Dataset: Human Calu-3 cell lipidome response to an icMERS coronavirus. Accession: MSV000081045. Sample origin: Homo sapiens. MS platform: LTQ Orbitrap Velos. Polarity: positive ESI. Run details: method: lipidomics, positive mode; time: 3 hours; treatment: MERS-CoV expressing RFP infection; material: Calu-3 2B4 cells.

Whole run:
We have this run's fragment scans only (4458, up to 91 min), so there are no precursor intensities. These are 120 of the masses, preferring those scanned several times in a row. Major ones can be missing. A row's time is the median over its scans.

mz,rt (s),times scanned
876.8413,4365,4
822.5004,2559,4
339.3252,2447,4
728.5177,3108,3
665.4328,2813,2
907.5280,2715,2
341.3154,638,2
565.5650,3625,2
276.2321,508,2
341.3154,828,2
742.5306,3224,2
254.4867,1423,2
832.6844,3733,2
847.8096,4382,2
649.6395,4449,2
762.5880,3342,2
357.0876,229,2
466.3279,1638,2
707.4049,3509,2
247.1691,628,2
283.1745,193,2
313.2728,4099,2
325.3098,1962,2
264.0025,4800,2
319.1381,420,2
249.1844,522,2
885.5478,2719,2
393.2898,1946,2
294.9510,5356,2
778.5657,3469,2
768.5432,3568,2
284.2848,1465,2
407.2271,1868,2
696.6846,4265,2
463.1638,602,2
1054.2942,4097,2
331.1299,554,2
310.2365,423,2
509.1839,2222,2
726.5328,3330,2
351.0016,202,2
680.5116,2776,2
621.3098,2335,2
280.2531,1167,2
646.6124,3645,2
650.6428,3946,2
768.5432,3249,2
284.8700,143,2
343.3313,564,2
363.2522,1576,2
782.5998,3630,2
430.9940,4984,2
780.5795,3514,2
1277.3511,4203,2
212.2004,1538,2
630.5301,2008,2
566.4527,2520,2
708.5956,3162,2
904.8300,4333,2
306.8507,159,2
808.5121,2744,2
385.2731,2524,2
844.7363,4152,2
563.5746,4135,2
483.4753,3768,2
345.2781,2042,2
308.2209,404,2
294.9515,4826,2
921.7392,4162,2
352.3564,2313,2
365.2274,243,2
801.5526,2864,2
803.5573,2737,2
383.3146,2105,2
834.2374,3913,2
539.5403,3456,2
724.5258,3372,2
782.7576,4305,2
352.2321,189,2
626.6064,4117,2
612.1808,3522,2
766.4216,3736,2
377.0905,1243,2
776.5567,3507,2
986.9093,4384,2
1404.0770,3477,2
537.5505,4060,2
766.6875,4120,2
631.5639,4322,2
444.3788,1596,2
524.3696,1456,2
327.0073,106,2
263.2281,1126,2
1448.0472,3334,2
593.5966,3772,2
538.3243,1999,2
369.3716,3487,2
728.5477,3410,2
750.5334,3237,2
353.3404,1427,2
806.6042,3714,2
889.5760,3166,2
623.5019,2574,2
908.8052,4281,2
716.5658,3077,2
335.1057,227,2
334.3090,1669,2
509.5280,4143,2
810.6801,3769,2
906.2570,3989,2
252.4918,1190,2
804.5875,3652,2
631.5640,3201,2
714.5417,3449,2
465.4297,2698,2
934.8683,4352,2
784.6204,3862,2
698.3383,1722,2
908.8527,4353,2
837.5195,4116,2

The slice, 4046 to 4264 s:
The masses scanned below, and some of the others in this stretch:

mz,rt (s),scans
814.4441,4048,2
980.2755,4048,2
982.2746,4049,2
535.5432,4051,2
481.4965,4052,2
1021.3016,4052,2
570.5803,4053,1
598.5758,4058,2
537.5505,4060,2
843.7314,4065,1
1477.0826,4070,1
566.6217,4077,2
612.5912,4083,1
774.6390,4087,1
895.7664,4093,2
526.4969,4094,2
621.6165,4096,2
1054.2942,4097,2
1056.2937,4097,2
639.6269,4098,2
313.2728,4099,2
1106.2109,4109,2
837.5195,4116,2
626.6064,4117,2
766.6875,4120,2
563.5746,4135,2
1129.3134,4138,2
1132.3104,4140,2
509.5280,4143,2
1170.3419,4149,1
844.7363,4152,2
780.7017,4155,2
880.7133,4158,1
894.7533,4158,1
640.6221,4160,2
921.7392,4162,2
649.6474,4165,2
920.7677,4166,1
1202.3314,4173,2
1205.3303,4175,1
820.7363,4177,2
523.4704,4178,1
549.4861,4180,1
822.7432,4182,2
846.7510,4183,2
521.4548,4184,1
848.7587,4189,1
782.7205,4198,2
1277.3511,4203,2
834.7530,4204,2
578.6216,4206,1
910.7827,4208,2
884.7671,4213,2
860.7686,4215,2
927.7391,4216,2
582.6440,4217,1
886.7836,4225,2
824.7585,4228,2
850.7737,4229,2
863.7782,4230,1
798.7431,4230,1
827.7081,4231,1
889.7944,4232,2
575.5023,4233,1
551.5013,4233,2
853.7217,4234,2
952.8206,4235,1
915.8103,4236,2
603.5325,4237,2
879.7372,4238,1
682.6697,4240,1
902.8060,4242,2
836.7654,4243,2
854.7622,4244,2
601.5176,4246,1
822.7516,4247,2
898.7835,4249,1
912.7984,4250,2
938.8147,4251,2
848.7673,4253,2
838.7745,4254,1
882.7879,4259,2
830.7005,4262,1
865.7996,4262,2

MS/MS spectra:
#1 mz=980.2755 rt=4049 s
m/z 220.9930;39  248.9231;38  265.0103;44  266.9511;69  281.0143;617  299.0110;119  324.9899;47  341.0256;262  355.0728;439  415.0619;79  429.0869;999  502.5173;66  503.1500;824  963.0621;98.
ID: Likely siloxane background ion. A better scan would help confirm this. Estimated probability 0.93.

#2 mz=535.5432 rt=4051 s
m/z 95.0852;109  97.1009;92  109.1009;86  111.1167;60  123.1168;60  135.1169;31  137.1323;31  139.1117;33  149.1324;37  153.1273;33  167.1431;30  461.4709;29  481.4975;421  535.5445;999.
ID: Likely inorganic or metal-containing ion. A better scan would help confirm this. Estimated probability 0.78.

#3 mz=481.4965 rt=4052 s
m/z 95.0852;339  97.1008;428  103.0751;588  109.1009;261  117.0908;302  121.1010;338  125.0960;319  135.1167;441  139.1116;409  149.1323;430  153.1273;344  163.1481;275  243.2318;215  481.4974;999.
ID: Ion formula probably C32H65O2+. Estimated probability 0.81. Likely class: Fatty Acyls.
Fragment ions: 95.0852: C7H11+ | 97.1008: C7H13+ | 103.0751: C5H11O2+ | 109.1009: C8H13+ | 117.0908: C6H13O2+ | 121.1010: C9H13+ | 125.0960: C8H13O+ | 135.1167: C10H15+ | 139.1116: C9H15O+ | 149.1323: C11H17+ | 153.1273: C10H17O+ | 163.1481: C12H19+ | 243.2318: C15H31O2+ | 481.4974: C32H65O2+ precursor

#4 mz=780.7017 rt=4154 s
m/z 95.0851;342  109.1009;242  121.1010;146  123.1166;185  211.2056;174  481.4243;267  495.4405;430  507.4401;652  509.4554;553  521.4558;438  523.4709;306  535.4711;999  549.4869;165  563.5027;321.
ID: Level 3: TG 45:1 | C48H90O6 | [M+NH4]+.
Fragment ions: 95.0851: C7H11+ | 109.1009: C8H13+ | 121.1010: C9H13+ | 123.1166: C9H15+ | 211.2056: C14H27O+ | 481.4243: C30H57O4+ | 495.4405: C31H59O4+ | 507.4401: C32H59O4+ | 509.4554: C32H61O4+ | 521.4558: C33H61O4+ | 523.4709: C33H63O4+ | 535.4711: C34H63O4+ | 549.4869: C35H65O4+ | 563.5027: C36H67O4+

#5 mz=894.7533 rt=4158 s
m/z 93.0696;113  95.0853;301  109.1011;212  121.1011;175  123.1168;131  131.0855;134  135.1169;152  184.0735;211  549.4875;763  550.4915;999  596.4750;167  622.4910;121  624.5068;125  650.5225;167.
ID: [M+NH4]+ of TG 54:7, C57H96O6 (rule-based lipid annotation).
Fragment ions: 93.0696: C7H9+ | 95.0853: C7H11+ | 109.1011: C8H13+ | 121.1011: C9H13+ | 123.1168: C9H15+ | 131.0855: C10H11+ | 135.1169: C10H15+ | 549.4875: C35H65O4+

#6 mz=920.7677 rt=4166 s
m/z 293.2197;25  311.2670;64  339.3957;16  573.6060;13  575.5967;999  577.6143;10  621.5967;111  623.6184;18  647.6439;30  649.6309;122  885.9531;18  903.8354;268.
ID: Ion formula probably C59H102NO6+. Estimated probability 0.83.
Fragment ions: 621.5967: C44H77O+

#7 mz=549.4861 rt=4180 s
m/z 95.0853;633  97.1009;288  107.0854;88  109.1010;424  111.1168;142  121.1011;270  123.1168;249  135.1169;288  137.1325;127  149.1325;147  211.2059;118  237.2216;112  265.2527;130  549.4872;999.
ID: Composition C35H65O4+; not identified further. Estimated probability 0.99. Likely class: Glycerolipids.
Fragment ions: 95.0853: C7H11+ | 97.1009: C7H13+ | 107.0854: C8H11+ | 109.1010: C8H13+ | 111.1168: C8H15+ | 121.1011: C9H13+ | 123.1168: C9H15+ | 135.1169: C10H15+ | 137.1325: C10H17+ | 149.1325: C11H17+ | 211.2059: C14H27O+ | 237.2216: C16H29O+ | 265.2527: C18H33O+ | 549.4872: C35H65O4+ precursor

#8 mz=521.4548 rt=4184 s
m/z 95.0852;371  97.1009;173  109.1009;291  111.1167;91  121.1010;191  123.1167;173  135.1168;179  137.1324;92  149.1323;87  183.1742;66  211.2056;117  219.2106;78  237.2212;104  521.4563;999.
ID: Composition C33H61O4+; not identified further. Estimated probability 1.00. Likely class: Glycerolipids.
Fragment ions: 95.0852: C7H11+ | 97.1009: C7H13+ | 109.1009: C8H13+ | 111.1167: C8H15+ | 121.1010: C9H13+ | 123.1167: C9H15+ | 135.1168: C10H15+ | 137.1324: C10H17+ | 149.1323: C11H17+ | 183.1742: C12H23O+ | 211.2056: C14H27O+ | 219.2106: C16H27+ | 237.2212: C16H29O+ | 521.4563: C33H61O4+ precursor

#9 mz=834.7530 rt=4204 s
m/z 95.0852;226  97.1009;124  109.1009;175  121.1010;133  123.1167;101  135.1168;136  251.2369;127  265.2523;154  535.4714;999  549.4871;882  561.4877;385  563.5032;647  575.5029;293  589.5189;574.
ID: Level 3: TG 49:2 | C52H96O6 | [M+NH4]+. Sum composition; the individual chains are not resolved.
Fragment ions: 95.0852: C7H11+ | 97.1009: C7H13+ | 109.1009: C8H13+ | 121.1010: C9H13+ | 123.1167: C9H15+ | 135.1168: C10H15+ | 251.2369: C17H31O+ | 265.2523: C18H33O+ | 535.4714: C34H63O4+ | 549.4871: C35H65O4+ | 561.4877: C36H65O4+ | 563.5032: C36H67O4+ | 575.5029: C37H67O4+ | 589.5189: C38H69O4+

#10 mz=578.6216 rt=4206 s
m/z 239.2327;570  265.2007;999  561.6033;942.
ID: Composition C39H80NO+; not identified further. A better scan would help confirm this.

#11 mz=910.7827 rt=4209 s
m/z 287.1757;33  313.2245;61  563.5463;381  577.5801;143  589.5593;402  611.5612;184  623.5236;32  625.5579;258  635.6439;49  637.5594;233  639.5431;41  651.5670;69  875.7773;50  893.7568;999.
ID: Composition C58H104NO6+; not identified further. Estimated probability 0.95. Likely class: Glycerolipids.
Fragment ions: 589.5593: C42H71N+• | 611.5612: C38H75O5+ | 893.7568: C58H101O6+ (loss of NH3)

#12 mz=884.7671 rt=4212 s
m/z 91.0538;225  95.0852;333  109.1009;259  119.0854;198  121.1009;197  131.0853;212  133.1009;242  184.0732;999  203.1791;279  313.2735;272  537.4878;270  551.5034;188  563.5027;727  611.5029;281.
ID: Lipid: TG 53:5 (C56H98O6, [M+NH4]+).
Fragment ions: 91.0538: C7H7+ | 95.0852: C7H11+ | 109.1009: C8H13+ | 119.0854: C9H11+ | 121.1009: C9H13+ | 131.0853: C10H11+ | 133.1009: C10H13+ | 203.1791: C15H23+ | 313.2735: C19H37O3+ | 537.4878: C34H65O4+ | 551.5034: C35H67O4+ | 563.5027: C36H67O4+ | 611.5029: C40H67O4+

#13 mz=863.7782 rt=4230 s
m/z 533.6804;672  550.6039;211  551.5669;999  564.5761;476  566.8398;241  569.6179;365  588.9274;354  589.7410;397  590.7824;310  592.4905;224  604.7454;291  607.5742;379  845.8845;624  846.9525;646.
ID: Ion formula probably C53H103N2O6+. Another ion of the same compound would help confirm this.

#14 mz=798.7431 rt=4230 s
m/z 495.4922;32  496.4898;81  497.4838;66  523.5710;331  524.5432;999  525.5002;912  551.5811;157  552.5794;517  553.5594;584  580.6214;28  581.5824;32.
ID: Ion formula probably C49H98NO6+. The selected precursor is its M+2 isotope peak.

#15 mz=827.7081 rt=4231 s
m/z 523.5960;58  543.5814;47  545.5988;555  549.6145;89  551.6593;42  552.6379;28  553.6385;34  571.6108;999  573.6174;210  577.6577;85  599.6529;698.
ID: Composition C51H96NaO6+; not identified further. A better scan would help confirm this.

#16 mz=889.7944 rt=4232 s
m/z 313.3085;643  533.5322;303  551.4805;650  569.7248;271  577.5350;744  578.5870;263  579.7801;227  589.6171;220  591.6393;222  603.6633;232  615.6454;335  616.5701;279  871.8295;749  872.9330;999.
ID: Ion formula probably C55H105N2O6+. Another ion of the same compound would help confirm this.

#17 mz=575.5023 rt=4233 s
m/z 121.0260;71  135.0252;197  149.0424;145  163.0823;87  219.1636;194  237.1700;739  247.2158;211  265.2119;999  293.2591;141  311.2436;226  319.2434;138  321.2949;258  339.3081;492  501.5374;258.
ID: Ion formula probably C37H67O4+. A better scan would help confirm this.

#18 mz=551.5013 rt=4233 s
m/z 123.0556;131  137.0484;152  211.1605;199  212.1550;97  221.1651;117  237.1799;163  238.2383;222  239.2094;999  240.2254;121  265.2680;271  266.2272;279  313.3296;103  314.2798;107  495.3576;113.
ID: Composition C35H67O4+; not identified further. A better scan would help confirm this.

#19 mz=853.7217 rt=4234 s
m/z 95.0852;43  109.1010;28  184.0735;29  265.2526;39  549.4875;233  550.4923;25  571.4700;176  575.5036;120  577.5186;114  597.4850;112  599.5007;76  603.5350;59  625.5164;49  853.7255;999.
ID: Ion formula probably C53H98NaO6+.
Fragment ions: 95.0852: C7H11+ | 109.1010: C8H13+ | 265.2526: C18H33O+ | 549.4875: C35H65O4+ | 575.5036: C37H67O4+ | 577.5186: C37H69O4+ | 597.4850: C37H66NaO4+ | 603.5350: C39H71O4+ | 625.5164: C39H70NaO4+ | 853.7255: C53H98NaO6+ precursor

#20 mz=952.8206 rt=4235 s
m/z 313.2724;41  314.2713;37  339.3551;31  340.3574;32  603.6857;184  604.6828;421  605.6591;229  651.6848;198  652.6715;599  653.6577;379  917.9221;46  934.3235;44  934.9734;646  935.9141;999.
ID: Ion formula probably C61H108NO6+. The selected precursor is its M+2 isotope peak.

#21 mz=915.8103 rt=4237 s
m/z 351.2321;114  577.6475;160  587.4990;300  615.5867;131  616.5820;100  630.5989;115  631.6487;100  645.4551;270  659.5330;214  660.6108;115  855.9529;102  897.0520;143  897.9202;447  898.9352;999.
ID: Ion formula probably C57H107N2O6+. Another ion of the same compound would help confirm this.

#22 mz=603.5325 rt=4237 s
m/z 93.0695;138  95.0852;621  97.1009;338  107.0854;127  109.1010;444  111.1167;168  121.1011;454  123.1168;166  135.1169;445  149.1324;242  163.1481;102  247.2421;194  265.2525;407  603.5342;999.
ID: Composition C39H71O4+; not identified further. Estimated probability 1.00. Likely class: Glycerolipids.
Fragment ions: 93.0695: C7H9+ | 95.0852: C7H11+ | 97.1009: C7H13+ | 107.0854: C8H11+ | 109.1010: C8H13+ | 111.1167: C8H15+ | 121.1011: C9H13+ | 123.1168: C9H15+ | 135.1169: C10H15+ | 149.1324: C11H17+ | 163.1481: C12H19+ | 247.2421: C18H31+ | 265.2525: C18H33O+ | 603.5342: C39H71O4+ precursor

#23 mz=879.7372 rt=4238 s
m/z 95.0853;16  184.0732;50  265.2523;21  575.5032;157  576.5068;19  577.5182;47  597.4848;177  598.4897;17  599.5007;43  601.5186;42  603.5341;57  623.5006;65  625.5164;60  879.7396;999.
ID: Likely formula C55H100O6 ([M+Na]+, ion C55H100NaO6+). Estimated probability 0.96. Likely class: Glycerolipids.
Fragment ions: 95.0853: C7H11+ | 265.2523: C18H33O+ | 575.5032: C37H67O4+ | 601.5186: C39H69O4+ | 623.5006: C39H68NaO4+ | 879.7396: C55H100NaO6+ precursor

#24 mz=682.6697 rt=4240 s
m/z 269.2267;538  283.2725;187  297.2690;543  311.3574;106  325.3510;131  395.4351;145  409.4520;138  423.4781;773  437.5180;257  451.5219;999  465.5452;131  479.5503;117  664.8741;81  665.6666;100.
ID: Ion formula probably C43H88NO4+. Estimated probability 0.74.
Fragment ions: 269.2267: C20H29+ | 451.5219: C32H67+

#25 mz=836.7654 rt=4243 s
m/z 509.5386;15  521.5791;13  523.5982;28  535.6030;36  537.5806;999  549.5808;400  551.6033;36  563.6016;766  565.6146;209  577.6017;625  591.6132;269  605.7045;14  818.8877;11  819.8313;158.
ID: Composition C52H102NO6+; not identified further. A better scan would help confirm this.

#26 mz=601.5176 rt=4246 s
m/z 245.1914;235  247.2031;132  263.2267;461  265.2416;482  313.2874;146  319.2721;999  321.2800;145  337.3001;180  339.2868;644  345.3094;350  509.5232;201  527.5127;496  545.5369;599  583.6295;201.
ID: Ion formula probably C39H69O4+.

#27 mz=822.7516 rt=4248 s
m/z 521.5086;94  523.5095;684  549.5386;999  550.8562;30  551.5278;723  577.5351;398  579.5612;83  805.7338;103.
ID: Ion formula probably C51H100NO6+.

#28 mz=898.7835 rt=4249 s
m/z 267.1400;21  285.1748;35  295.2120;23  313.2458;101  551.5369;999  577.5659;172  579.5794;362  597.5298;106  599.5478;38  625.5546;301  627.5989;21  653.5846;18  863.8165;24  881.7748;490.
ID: Likely formula C57H100O6 ([M+NH4]+, ion C57H104NO6+). Estimated probability 0.88.
Fragment ions: 551.5369: C36H71O3+ | 625.5546: C42H73O3+

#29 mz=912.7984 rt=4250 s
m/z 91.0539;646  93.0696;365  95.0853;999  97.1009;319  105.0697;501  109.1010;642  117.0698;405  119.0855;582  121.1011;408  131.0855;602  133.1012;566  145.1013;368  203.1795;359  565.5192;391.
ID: [M+NH4]+ of TG 55:5, C58H102O6 (rule-based lipid annotation).
Fragment ions: 91.0539: C7H7+ | 93.0696: C7H9+ | 95.0853: C7H11+ | 97.1009: C7H13+ | 105.0697: C8H9+ | 109.1010: C8H13+ | 117.0698: C9H9+ | 119.0855: C9H11+ | 121.1011: C9H13+ | 131.0855: C10H11+ | 133.1012: C10H13+ | 145.1013: C11H13+ | 203.1795: C15H23+ | 565.5192: C36H69O4+

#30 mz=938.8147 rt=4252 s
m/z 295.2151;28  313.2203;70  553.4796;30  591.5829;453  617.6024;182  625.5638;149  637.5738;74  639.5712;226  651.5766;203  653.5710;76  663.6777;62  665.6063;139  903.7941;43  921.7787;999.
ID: Composition C60H108NO6+; not identified further. Estimated probability 0.95. Likely class: Glycerolipids.
Fragment ions: 591.5829: C43H75+ | 617.6024: C45H77+ | 637.5738: C40H77O5+ | 639.5712: C43H75O3+ | 653.5710: C40H77O6+ | 663.6777: C48H87+ | 665.6063: C42H81O5+

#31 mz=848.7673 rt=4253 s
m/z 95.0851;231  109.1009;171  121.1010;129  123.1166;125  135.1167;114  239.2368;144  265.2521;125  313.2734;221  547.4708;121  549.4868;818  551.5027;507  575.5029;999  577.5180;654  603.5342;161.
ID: Lipid: TG 50:2 (C53H98O6, [M+NH4]+). Only the total of carbons and double bonds is known.
Fragment ions: 95.0851: C7H11+ | 109.1009: C8H13+ | 121.1010: C9H13+ | 123.1166: C9H15+ | 135.1167: C10H15+ | 239.2368: C16H31O+ | 265.2521: C18H33O+ | 313.2734: C19H37O3+ | 547.4708: C35H63O4+ | 549.4868: C35H65O4+ | 551.5027: C35H67O4+ | 575.5029: C37H67O4+ | 577.5180: C37H69O4+ | 603.5342: C39H71O4+

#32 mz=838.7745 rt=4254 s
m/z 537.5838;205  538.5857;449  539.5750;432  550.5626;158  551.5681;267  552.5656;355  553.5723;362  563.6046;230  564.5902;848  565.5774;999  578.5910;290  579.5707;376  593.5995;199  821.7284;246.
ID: Ion formula probably C52H102NO6+. The selected precursor is its M+2 isotope peak.

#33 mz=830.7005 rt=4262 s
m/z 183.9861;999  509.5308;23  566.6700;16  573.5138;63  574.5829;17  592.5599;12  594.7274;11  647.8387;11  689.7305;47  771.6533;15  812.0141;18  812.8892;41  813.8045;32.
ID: Ion formula probably C48H97NO7P+. A better scan would help confirm this.

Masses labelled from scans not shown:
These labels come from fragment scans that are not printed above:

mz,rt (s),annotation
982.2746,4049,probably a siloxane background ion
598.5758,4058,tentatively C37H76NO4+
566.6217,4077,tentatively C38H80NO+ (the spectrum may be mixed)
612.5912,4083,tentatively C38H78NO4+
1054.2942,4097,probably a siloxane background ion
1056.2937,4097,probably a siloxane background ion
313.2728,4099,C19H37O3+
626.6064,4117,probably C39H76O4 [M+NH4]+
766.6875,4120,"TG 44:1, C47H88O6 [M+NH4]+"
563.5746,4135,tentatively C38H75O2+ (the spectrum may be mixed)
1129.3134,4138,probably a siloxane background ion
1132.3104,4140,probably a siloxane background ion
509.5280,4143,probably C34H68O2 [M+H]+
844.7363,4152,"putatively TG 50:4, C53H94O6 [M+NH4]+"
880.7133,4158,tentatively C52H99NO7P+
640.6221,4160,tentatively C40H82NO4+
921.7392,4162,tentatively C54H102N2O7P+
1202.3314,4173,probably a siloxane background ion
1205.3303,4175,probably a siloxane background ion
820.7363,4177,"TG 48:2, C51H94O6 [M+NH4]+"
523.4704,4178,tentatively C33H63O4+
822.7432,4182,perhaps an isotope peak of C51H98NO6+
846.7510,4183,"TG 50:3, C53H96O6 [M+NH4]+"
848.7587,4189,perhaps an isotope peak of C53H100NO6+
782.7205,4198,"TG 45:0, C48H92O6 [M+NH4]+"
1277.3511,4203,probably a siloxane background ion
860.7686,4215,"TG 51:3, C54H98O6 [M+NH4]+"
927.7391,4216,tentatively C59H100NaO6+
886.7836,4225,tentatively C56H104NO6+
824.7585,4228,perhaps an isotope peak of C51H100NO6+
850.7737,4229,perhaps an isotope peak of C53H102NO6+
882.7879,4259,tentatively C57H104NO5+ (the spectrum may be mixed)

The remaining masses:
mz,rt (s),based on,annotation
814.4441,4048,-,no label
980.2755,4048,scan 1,probably a siloxane background ion
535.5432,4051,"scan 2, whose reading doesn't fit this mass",no label
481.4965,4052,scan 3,tentatively C32H65O2+
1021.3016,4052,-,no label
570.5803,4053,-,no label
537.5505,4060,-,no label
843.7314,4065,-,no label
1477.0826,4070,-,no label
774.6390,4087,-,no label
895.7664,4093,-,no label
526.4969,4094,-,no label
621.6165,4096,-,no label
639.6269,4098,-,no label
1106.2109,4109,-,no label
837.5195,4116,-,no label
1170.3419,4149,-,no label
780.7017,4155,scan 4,"TG 45:1, C48H90O6 [M+NH4]+"
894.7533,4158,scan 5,"TG 54:7, C57H96O6 [M+NH4]+"
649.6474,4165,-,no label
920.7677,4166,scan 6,tentatively C59H102NO6+
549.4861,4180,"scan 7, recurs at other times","C35H65O4+ (perhaps background, or a peak's tail)"
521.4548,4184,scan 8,C33H61O4+
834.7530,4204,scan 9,"TG 49:2, C52H96O6 [M+NH4]+"
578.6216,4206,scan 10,probably C39H80NO+
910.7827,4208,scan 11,C58H104NO6+
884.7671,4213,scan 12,"TG 53:5, C56H98O6 [M+NH4]+"
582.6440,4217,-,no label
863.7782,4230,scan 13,tentatively C53H103N2O6+
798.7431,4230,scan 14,perhaps an isotope peak of C49H98NO6+
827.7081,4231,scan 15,probably C51H96NaO6+
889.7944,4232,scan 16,tentatively C55H105N2O6+
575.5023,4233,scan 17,tentatively C37H67O4+
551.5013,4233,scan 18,probably C35H67O4+
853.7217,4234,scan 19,tentatively C53H98NaO6+
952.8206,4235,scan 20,perhaps an isotope peak of C61H108NO6+
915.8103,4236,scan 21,tentatively C57H107N2O6+
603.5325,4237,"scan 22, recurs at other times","C39H71O4+ (perhaps background, or a peak's tail)"
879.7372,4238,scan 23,probably C55H100O6 [M+Na]+
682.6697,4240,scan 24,tentatively C43H88NO4+
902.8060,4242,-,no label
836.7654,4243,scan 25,probably C52H102NO6+
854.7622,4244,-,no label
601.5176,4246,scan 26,tentatively C39H69O4+
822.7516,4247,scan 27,tentatively C51H100NO6+
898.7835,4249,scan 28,probably C57H100O6 [M+NH4]+
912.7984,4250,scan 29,"TG 55:5, C58H102O6 [M+NH4]+"
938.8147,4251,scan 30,C60H108NO6+
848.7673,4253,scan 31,"TG 50:2, C53H98O6 [M+NH4]+"
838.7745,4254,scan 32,perhaps an isotope peak of C52H102NO6+
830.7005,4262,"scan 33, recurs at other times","tentatively C48H97NO7P+ (perhaps background, or a peak's tail)"
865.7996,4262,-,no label